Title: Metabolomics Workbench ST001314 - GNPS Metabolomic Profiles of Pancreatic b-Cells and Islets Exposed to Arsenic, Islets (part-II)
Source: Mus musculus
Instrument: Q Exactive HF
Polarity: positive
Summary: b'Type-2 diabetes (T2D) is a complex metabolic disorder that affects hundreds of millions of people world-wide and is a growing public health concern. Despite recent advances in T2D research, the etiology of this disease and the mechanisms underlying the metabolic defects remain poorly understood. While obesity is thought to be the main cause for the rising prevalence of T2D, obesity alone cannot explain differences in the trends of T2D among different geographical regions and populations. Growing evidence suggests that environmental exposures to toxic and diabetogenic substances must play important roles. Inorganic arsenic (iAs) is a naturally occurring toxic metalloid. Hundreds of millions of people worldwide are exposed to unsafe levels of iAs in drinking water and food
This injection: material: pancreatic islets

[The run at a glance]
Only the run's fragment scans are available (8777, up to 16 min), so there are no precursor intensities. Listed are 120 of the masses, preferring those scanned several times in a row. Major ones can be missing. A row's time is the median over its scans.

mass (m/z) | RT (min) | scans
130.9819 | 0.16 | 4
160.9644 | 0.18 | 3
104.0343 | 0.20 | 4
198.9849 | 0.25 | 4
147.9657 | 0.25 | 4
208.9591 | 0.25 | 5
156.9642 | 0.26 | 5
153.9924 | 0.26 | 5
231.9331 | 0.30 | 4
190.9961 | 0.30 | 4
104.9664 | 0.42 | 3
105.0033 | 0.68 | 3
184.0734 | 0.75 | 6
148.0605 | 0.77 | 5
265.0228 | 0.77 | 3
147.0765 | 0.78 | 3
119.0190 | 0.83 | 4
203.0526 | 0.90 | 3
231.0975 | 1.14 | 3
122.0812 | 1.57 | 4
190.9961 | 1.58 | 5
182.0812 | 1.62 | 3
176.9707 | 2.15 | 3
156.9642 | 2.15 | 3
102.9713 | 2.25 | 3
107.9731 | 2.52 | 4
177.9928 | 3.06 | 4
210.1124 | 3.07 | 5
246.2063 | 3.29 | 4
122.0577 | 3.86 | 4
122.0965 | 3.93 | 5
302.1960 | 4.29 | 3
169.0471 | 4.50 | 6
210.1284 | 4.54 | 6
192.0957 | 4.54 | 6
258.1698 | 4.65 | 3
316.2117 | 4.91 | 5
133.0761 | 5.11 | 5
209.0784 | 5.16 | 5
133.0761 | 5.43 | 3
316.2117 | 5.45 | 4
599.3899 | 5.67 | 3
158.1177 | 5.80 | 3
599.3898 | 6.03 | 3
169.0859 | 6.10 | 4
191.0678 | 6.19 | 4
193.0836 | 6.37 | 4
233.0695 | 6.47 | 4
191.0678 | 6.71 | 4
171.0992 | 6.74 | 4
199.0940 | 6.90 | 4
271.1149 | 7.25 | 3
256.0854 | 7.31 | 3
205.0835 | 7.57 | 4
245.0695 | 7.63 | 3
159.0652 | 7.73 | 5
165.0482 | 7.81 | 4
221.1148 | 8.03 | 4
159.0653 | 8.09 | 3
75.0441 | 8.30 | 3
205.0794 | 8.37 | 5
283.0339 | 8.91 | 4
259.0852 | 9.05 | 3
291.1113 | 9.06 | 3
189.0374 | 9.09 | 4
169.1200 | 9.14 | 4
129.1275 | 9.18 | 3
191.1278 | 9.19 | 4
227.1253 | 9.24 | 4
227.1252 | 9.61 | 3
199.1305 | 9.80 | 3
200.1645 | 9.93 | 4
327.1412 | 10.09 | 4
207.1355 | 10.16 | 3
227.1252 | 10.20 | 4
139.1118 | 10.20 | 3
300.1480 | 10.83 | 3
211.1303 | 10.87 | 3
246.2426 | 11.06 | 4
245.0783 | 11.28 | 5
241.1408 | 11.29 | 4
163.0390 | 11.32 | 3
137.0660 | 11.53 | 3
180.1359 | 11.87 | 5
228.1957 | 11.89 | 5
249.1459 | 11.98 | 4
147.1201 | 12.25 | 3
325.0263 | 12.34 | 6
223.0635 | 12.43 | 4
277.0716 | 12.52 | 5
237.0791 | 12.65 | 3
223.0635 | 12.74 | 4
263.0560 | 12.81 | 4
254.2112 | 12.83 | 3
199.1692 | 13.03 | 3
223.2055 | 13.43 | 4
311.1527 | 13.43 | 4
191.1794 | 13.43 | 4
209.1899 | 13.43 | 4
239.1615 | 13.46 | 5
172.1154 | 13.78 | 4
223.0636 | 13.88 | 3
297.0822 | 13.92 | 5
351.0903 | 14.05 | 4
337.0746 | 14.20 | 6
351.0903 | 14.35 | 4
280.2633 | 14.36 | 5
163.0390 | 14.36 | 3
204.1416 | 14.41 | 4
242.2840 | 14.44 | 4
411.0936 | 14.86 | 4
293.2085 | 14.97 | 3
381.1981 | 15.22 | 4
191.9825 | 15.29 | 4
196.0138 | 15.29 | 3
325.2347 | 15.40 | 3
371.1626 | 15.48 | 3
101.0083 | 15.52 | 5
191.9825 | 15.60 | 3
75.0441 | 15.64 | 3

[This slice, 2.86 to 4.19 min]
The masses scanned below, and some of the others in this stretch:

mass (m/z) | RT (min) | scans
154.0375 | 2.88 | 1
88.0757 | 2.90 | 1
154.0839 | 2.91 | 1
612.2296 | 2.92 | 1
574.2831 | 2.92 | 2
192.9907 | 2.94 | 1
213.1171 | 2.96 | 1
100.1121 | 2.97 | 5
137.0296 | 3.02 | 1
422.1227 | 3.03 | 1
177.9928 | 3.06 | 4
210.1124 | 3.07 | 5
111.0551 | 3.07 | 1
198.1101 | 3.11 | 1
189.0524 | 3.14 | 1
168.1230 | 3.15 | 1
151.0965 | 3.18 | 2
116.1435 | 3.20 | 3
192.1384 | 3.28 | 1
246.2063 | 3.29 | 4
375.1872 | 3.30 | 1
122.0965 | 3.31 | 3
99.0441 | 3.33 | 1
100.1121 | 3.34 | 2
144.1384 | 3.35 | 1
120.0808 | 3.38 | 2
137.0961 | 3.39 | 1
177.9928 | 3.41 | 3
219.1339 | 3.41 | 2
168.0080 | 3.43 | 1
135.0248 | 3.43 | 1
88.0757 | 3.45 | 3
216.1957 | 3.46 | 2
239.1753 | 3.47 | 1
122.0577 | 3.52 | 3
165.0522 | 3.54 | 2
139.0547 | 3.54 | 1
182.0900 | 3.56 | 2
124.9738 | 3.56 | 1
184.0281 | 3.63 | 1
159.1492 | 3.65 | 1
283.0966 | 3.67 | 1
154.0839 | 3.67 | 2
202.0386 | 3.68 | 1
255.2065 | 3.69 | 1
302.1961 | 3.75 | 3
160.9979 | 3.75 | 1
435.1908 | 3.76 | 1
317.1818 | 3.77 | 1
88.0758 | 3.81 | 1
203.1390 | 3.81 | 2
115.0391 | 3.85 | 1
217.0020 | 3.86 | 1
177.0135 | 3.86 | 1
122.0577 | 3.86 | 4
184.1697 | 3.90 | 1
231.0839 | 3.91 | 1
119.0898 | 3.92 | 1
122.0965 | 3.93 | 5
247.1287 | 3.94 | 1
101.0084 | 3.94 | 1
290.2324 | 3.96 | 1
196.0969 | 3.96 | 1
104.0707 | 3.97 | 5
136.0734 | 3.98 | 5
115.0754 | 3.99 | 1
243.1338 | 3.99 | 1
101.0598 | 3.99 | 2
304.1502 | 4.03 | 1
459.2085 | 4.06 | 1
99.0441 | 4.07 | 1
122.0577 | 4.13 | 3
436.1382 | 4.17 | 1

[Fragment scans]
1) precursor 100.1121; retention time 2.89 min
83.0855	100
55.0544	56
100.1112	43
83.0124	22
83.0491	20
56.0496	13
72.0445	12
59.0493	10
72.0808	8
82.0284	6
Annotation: Ion C6H14N+, likely [M+H]+ of C6H13N; structure open. Confidence 0.98. Class: Organonitrogen compounds.
Assigned peaks: 55.0544 = C4H7+; 56.0496 = C3H6N+; 72.0808 = C4H10N+; 83.0855 = C6H11+; 100.1112 = C6H14N+ precursor
Possible structures for C6H13N [M+H]+ (probability): Cyclohexylamine, NC1CCCCC1: 0.40; not listed: 0.60

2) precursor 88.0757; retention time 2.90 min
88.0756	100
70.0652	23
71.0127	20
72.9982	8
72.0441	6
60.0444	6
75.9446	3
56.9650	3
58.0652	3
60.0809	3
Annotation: Ion C4H10NO+, likely [M+H]+ of C4H9NO; structure open. Confidence 0.99.
Assigned peaks: 58.0652 = C3H8N+; 60.0444 = C2H6NO+; 60.0809 = C3H10N+; 70.0652 = C4H8N+; 72.0441 = C3H6NO+; 88.0756 = C4H10NO+ precursor
Possible structures for C4H9NO [M+H]+ (probability): Dimethylacetamide, CC(=O)N(C)C: 0.31; Isobutyramide, CC(C)C(N)=O: 0.06; not listed: 0.63

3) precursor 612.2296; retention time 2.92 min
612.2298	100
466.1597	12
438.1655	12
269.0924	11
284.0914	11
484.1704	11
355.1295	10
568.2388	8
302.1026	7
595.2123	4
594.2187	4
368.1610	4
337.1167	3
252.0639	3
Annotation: Ion C28H29F3N9O4+; neutral C28H28F3N9O4, RDBE 18; structure open.
Assigned peaks: 302.1026 = C17H12N5O+; 466.1597 = C23H19F3N7O+; 484.1704 = C23H21F3N7O2+; 568.2388 = C27H29F3N9O2+; 594.2187 = C28H27F3N9O3+; 612.2298 = C28H29F3N9O4+ precursor

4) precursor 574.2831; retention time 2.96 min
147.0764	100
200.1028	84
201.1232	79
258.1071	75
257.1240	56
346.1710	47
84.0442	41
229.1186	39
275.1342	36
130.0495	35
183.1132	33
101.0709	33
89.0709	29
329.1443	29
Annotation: Ion C23H40N7O10+, likely [M+H]+ of C23H39N7O10; structure open. Confidence 1.00. Class: Carboxylic acids and derivatives.
Assigned peaks: 84.0442 = C4H6NO+; 89.0709 = C3H9N2O+; 101.0709 = C4H9N2O+; 130.0495 = C5H8NO3+; 147.0764 = C5H11N2O3+; 183.1132 = C9H15N2O2+; 200.1028 = C8H14N3O3+; 201.1232 = C9H17N2O3+; 257.1240 = C10H17N4O4+; 258.1071 = C8H14N6O4+•; 275.1342 = C10H19N4O5+
Possible structures for C23H39N7O10 [M+H]+ (probability): CC(NC(=O)C(NC(=O)C(N)CCC(=O)O)C(C)C)C(=O)NC(CCC(N)=O)C(=O)NC(CCC(N)=O)C(=O)O (in silico): 0.18; not listed: 0.82

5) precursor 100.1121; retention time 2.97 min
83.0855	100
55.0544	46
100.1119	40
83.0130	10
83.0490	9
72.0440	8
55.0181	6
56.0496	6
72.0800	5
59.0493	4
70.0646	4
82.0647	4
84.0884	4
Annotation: The ion is C6H14N+. Confidence 1.00. Class: Organonitrogen compounds.
Assigned peaks: 55.0544 = C4H7+; 56.0496 = C3H6N+; 70.0646 = C4H8N+; 72.0800 = C4H10N+; 83.0855 = C6H11+; 100.1119 = C6H14N+ precursor

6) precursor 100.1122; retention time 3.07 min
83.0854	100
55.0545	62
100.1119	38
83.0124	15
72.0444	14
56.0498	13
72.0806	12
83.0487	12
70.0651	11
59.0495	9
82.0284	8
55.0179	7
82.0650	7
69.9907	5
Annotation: Ion C6H14N+, likely [M+H]+ of C6H13N; structure open. Confidence 0.98. Class: Organonitrogen compounds.
Assigned peaks: 55.0545 = C4H7+; 56.0498 = C3H6N+; 70.0651 = C4H8N+; 72.0806 = C4H10N+; 83.0854 = C6H11+; 100.1119 = C6H14N+ precursor
Possible structures for C6H13N [M+H]+ (probability): Cyclohexylamine, NC1CCCCC1: 0.40; not listed: 0.60

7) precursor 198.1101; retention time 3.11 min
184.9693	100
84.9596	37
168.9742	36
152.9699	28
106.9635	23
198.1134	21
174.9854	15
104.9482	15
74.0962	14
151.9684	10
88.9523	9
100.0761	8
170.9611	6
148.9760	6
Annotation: Tentative composition C8H17NNaO3+. This ion alone may not settle the call. Much of the strong signal is not assigned to this ion.

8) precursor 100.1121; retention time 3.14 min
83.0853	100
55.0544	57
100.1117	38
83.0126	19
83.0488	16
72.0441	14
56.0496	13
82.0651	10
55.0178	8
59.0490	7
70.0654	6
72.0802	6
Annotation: Ion C6H14N+, likely [M+H]+ of C6H13N; structure open. Confidence 0.98. Class: Organonitrogen compounds.
Assigned peaks: 55.0544 = C4H7+; 56.0496 = C3H6N+; 70.0654 = C4H8N+; 72.0802 = C4H10N+; 83.0853 = C6H11+; 100.1117 = C6H14N+ precursor
Possible structures for C6H13N [M+H]+ (probability): Cyclohexylamine, NC1CCCCC1: 0.40; not listed: 0.60

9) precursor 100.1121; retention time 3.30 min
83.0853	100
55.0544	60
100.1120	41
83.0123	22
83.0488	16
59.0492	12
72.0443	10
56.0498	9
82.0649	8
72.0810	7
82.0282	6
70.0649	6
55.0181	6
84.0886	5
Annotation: The ion is C6H14N+. Confidence 1.00. Class: Organonitrogen compounds.
Assigned peaks: 55.0544 = C4H7+; 56.0498 = C3H6N+; 70.0649 = C4H8N+; 72.0810 = C4H10N+; 83.0853 = C6H11+; 100.1120 = C6H14N+ precursor

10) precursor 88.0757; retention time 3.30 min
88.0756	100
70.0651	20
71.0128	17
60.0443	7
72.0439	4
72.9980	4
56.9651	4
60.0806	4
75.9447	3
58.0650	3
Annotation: Ion C4H10NO+, likely [M+H]+ of C4H9NO; structure open. Confidence 0.99.
Assigned peaks: 58.0650 = C3H8N+; 60.0443 = C2H6NO+; 60.0806 = C3H10N+; 70.0651 = C4H8N+; 72.0439 = C3H6NO+; 88.0756 = C4H10NO+ precursor
Possible structures for C4H9NO [M+H]+ (probability): Dimethylacetamide, CC(=O)N(C)C: 0.31; Isobutyramide, CC(C)C(N)=O: 0.06; not listed: 0.63

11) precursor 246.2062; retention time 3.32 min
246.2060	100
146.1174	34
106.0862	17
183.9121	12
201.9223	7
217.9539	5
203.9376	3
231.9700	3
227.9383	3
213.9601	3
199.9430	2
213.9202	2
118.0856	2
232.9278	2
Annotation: Ion C13H28NO3+, likely [M+H]+ of C13H27NO3; structure open. Confidence 0.98.
Assigned peaks: 106.0862 = C4H12NO2+; 118.0856 = C5H12NO2+; 146.1174 = C7H16NO2+; 246.2060 = C13H28NO3+ precursor
Possible structures for C13H27NO3 [M+H]+ (probability): CC(C)(O)CON1C(C)(C)CC(O)CC1(C)C: 0.18; CC1(C)CC(O)CC(C)(C)N1CCOCCO (in silico): 0.11; CC1(C)CC(O)CC(C)(C)N1C(C)(O)CCO: 0.05; not listed: 0.66

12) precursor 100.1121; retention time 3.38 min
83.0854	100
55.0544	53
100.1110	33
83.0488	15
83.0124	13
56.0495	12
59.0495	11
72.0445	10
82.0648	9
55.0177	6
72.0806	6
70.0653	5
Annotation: Ion C6H14N+, likely [M+H]+ of C6H13N; structure open. Confidence 0.98. Class: Organonitrogen compounds.
Assigned peaks: 55.0544 = C4H7+; 56.0495 = C3H6N+; 70.0653 = C4H8N+; 72.0806 = C4H10N+; 83.0854 = C6H11+; 100.1110 = C6H14N+ precursor
Possible structures for C6H13N [M+H]+ (probability): Cyclohexylamine, NC1CCCCC1: 0.40; not listed: 0.60

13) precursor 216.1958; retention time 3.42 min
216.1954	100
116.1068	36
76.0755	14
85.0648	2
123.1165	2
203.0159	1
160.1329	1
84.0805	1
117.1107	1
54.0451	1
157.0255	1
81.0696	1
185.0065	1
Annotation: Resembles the [M+H]+ spectrum of 4-Hydroxy-1-(2-hydroxyethyl)-2,2,6,6-tetramethylpiperidine (CC1(C)CC(O)CC(C)(C)N1CCO, m/z 202.1802); the precursor differs by +CH2. That gives C12H25NO2 ([M+H]+). Treat the relationship as a lead only.
Assigned peaks: 76.0755 = C3H10NO+; 81.0696 = C6H9+; 84.0805 = C5H10N+; 85.0648 = C5H9O+; 116.1068 = C6H14NO+; 123.1165 = C9H15+; 216.1954 = C12H26NO2+ precursor

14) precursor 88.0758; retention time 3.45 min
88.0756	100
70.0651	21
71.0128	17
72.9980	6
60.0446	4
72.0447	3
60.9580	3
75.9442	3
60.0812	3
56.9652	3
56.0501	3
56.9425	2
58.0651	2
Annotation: Ion C4H10NO+, likely [M+H]+ of C4H9NO; structure open. Confidence 0.98.
Assigned peaks: 56.0501 = C3H6N+; 58.0651 = C3H8N+; 60.0446 = C2H6NO+; 60.0812 = C3H10N+; 70.0651 = C4H8N+; 72.0447 = C3H6NO+; 88.0756 = C4H10NO+ precursor
Possible structures for C4H9NO [M+H]+ (probability): Dimethylacetamide, CC(=O)N(C)C: 0.31; Isobutyramide, CC(C)C(N)=O: 0.06; not listed: 0.63

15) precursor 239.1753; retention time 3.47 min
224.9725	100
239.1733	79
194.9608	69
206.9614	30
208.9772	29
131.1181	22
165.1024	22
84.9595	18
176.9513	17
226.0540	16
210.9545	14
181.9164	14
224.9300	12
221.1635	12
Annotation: Tentative composition C13H23N2O2+. This ion alone may not settle the call.

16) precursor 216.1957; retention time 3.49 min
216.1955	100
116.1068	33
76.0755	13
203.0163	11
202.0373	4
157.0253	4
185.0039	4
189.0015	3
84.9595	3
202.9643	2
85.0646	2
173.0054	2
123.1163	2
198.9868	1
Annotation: Ion C12H26NO2+, likely [M+H]+ of C12H25NO2; structure open. Confidence 0.99.
Assigned peaks: 76.0755 = C3H10NO+; 85.0646 = C5H9O+; 116.1068 = C6H14NO+; 123.1163 = C9H15+; 216.1955 = C12H26NO2+ precursor
Possible structures for C12H25NO2 [M+H]+ (probability): 1-(2-methoxyethyl)-2,2,6,6-tetramethylpiperidin-4-ol, COCCN1C(C)(C)CC(O)CC1(C)C: 0.17; 1-(2-hydroxypropyl)-2,2,6,6-tetramethylpiperidin-4-ol, CC(O)CN1C(C)(C)CC(O)CC1(C)C: 0.13; 1-(3-hydroxypropyl)-2,2,6,6-tetramethylpiperidin-4-ol, CC1(C)CC(O)CC(C)(C)N1CCCO (in silico): 0.06; not listed: 0.64

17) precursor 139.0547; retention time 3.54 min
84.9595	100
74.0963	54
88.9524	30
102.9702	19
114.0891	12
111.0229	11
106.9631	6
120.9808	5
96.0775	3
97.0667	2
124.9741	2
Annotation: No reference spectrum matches. No confident formula. Losses from the precursor: C2H4 to 111.0229.

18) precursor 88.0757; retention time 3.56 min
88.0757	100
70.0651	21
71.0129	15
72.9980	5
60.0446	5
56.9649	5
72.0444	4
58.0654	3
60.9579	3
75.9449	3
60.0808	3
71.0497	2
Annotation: Ion C4H10NO+, likely [M+H]+ of C4H9NO; structure open. Confidence 0.98.
Assigned peaks: 58.0654 = C3H8N+; 60.0446 = C2H6NO+; 60.0808 = C3H10N+; 70.0651 = C4H8N+; 71.0497 = C4H7O+; 72.0444 = C3H6NO+; 88.0757 = C4H10NO+ precursor
Possible structures for C4H9NO [M+H]+ (probability): Dimethylacetamide, CC(=O)N(C)C: 0.31; Isobutyramide, CC(C)C(N)=O: 0.06; not listed: 0.63

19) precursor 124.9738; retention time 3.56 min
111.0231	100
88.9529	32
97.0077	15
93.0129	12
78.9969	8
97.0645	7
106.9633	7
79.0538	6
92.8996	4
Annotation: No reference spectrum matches. No confident formula. Losses from the precursor: 2 H2O to 88.9529.

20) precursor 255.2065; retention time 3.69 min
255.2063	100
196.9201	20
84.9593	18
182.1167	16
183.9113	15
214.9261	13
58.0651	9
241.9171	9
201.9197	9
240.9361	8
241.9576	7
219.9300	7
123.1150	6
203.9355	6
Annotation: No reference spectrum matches. No confident formula.

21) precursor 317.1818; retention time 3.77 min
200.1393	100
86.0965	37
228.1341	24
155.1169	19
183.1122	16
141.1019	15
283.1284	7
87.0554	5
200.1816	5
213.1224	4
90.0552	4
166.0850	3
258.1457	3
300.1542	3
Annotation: Ion C13H25N4O5+, likely [M+H]+ of C13H24N4O5; structure open. Confidence 0.99.
Assigned peaks: 86.0965 = C5H12N+; 87.0554 = C3H7N2O+; 90.0552 = C3H8NO2+; 141.1019 = C7H13N2O+; 155.1169 = C8H15N2O+; 183.1122 = C9H15N2O2+; 200.1393 = C9H18N3O2+; 213.1224 = C10H17N2O3+; 228.1341 = C10H18N3O3+
Possible structures for C13H24N4O5 [M+H]+ (probability): Asn-Ile-Ala, CCC(C)C(NC(=O)C(N)CC(N)=O)C(=O)NC(C)C(=O)O: 0.41; Asn-Leu-Ala, CC(C)CC(NC(=O)C(N)CC(N)=O)C(=O)NC(C)C(=O)O: 0.07; not listed: 0.52

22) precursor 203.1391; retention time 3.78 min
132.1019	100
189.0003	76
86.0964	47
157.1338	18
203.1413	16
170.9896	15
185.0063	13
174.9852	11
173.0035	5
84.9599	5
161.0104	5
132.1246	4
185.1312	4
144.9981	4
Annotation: Ion C9H19N2O3+, likely [M+H]+ of C9H18N2O3; structure open. Confidence 0.98. Class: Carboxylic acids and derivatives.
Assigned peaks: 86.0964 = C5H12N+; 132.1019 = C6H14NO2+; 157.1338 = C8H17N2O+
Possible structures for C9H18N2O3 [M+H]+ (probability): Ala-Leu, CC(C)CC(NC(=O)C(C)N)C(=O)O: 0.34; Ala-Ile, CCC(C)C(NC(=O)C(C)N)C(=O)O: 0.16; H-Beta-Ala-Leu-OH, CC(C)CC(NC(=O)CCN)C(=O)O: 0.03; not listed: 0.47

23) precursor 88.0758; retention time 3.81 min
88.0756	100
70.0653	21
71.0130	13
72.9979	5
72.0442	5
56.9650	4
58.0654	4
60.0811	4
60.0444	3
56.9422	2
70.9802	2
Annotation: Ion C4H10NO+, likely [M+H]+ of C4H9NO; structure open. Confidence 0.99.
Assigned peaks: 58.0654 = C3H8N+; 60.0444 = C2H6NO+; 60.0811 = C3H10N+; 70.0653 = C4H8N+; 72.0442 = C3H6NO+; 88.0756 = C4H10NO+ precursor
Possible structures for C4H9NO [M+H]+ (probability): Dimethylacetamide, CC(=O)N(C)C: 0.31; Isobutyramide, CC(C)C(N)=O: 0.06; not listed: 0.63

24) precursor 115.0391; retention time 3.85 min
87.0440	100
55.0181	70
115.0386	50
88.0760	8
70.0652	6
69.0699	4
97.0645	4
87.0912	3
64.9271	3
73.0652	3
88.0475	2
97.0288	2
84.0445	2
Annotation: The ion is C5H7O3+. Confidence 1.00.
Assigned peaks: 55.0181 = C3H3O+; 87.0440 = C4H7O2+; 115.0386 = C5H7O3+ precursor
Possible structures for C5H8O4 [M+H-H2O]+ (probability): Glutaric acid, O=C(O)CCCC(=O)O: 0.18; 4-Methoxy-4-oxobutanoic acid, COC(=O)CCC(=O)O: 0.05; not listed: 0.77

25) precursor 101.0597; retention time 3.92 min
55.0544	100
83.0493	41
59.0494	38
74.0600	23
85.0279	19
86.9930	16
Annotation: Ion C5H9O2+, likely [M+H]+ of C5H8O2; structure open. Confidence 0.96.
Assigned peaks: 55.0544 = C4H7+; 59.0494 = C3H7O+; 83.0493 = C5H7O+; 85.0279 = C4H5O2+
Possible structures for C5H8O2 [M+H]+ (probability): Acetylacetone, CC(=O)CC(C)=O: 0.18; 4-Oxopentanal, CC(=O)CCC=O: 0.10; Glutaraldehyde, O=CCCCC=O: 0.09; not listed: 0.63

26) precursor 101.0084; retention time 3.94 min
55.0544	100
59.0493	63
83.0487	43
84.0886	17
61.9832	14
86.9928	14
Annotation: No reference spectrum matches. No confident formula.

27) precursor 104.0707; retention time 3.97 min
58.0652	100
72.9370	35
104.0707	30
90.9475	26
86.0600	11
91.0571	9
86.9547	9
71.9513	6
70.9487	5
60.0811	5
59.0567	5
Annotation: Ion C4H10NO2+, likely [M+H]+ of C4H9NO2; structure open. Confidence 0.95.
Assigned peaks: 58.0652 = C3H8N+; 60.0811 = C3H10N+; 86.0600 = C4H8NO+; 104.0707 = C4H10NO2+ precursor
Possible structures for C4H9NO2 [M+H]+ (probability): 2-aminobutyric acid, CCC(N)C(=O)O: 0.49; Dimethylglycine, CN(C)CC(=O)O: 0.05; not listed: 0.46

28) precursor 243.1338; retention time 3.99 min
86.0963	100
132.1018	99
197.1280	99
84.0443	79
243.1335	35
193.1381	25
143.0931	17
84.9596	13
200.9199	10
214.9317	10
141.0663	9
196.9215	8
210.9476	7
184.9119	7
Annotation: The ion is C11H19N2O4+. Confidence 1.00. Class: Carboxylic acids and derivatives.
Assigned peaks: 84.0443 = C4H6NO+; 86.0963 = C5H12N+; 132.1018 = C6H14NO2+; 141.0663 = C6H9N2O2+; 197.1280 = C10H17N2O2+; 243.1335 = C11H19N2O4+ precursor
Possible structures (probability): Pyroglutamylleucine, CC(C)CC(NC(=O)C1CCC(=O)N1)C(=O)O as [M+H]+: 0.22; CC(C)CC1NC(=O)C(CCC(=O)O)NC1=O as [M+H]+: 0.11; Glu-Leu, CC(C)CC(NC(=O)C(N)CCC(=O)O)C(=O)O as [M+H-H2O]+: 0.06; PyroglutamylIsoleucine, CCC(C)C(NC(=O)C1CCC(=O)N1)C(=O)O as [M+H]+: 0.04; not listed: 0.57

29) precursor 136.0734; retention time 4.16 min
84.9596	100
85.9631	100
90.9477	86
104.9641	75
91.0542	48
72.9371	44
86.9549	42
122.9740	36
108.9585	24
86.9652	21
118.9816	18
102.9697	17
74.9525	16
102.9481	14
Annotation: Reads as inorganic or metal-containing ion. Confidence 0.80.

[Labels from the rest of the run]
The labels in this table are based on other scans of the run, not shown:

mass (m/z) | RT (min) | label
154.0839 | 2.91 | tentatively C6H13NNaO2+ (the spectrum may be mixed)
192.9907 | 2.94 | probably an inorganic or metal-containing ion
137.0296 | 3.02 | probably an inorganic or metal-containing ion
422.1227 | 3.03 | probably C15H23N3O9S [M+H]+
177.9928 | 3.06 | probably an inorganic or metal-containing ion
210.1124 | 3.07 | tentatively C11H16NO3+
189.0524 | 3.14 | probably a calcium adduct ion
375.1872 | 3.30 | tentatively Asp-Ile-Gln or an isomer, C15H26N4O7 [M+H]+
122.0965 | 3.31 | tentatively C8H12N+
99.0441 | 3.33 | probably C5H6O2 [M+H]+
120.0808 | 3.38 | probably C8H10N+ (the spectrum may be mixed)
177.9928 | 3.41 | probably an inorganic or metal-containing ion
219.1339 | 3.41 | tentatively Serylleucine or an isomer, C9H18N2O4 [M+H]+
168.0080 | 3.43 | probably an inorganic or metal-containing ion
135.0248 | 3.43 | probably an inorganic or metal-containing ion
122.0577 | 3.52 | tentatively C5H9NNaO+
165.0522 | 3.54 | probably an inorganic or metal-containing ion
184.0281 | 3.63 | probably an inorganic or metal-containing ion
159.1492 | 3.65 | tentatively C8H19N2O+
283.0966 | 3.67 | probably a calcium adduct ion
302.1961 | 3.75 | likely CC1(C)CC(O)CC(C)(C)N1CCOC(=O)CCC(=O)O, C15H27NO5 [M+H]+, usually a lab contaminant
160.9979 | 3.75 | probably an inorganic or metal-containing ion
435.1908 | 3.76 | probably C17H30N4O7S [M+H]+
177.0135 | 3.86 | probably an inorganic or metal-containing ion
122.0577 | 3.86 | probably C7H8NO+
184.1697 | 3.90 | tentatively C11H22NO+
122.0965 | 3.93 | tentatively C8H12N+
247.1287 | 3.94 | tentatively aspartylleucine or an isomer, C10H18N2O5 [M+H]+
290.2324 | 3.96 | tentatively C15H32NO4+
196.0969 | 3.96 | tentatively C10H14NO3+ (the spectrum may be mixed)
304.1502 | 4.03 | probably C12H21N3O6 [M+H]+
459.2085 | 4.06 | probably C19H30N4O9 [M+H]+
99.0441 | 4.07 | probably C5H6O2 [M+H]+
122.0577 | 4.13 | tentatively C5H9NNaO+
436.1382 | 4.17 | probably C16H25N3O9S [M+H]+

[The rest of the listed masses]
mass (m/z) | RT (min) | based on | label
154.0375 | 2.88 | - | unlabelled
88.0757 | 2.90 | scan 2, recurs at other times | probably C4H9NO [M+H]+ (perhaps background, or a peak's tail)
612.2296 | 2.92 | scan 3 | C28H29F3N9O4+
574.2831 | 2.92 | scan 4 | probably C23H39N7O10 [M+H]+
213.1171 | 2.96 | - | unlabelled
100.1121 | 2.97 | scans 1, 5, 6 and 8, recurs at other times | probably C6H13N [M+H]+ (perhaps background, or a peak's tail)
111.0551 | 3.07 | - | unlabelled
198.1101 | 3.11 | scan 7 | tentatively C8H17NNaO3+ (the spectrum may be mixed)
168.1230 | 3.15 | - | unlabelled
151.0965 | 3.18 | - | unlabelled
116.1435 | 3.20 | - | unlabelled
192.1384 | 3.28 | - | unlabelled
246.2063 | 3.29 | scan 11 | probably C13H27NO3 [M+H]+
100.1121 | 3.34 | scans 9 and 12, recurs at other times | probably C6H13N [M+H]+ (perhaps background, or a peak's tail)
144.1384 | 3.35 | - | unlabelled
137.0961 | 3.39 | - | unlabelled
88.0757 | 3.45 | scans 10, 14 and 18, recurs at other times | probably C4H9NO [M+H]+ (perhaps background, or a peak's tail)
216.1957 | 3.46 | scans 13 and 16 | probably C12H25NO2 [M+H]+
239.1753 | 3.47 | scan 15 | tentatively C13H23N2O2+
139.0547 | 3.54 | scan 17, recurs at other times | unlabelled (perhaps background, or a peak's tail)
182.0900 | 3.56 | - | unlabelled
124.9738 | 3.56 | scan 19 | unlabelled
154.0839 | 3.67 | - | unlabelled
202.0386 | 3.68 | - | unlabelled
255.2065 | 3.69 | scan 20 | unlabelled
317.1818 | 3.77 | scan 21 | probably C13H24N4O5 [M+H]+
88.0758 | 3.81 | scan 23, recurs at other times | probably C4H9NO [M+H]+ (perhaps background, or a peak's tail)
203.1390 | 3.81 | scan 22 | probably C9H18N2O3 [M+H]+
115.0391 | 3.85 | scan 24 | C5H7O3+
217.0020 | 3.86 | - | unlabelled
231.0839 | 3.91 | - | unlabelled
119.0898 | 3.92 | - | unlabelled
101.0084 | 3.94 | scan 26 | unlabelled
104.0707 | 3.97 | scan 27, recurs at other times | probably C4H9NO2 [M+H]+ (perhaps background, or a peak's tail)
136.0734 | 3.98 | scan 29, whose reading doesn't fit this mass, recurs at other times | unlabelled (perhaps background, or a peak's tail)
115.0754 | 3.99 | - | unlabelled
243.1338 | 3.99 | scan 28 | C11H19N2O4+
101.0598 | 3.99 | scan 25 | probably C5H8O2 [M+H]+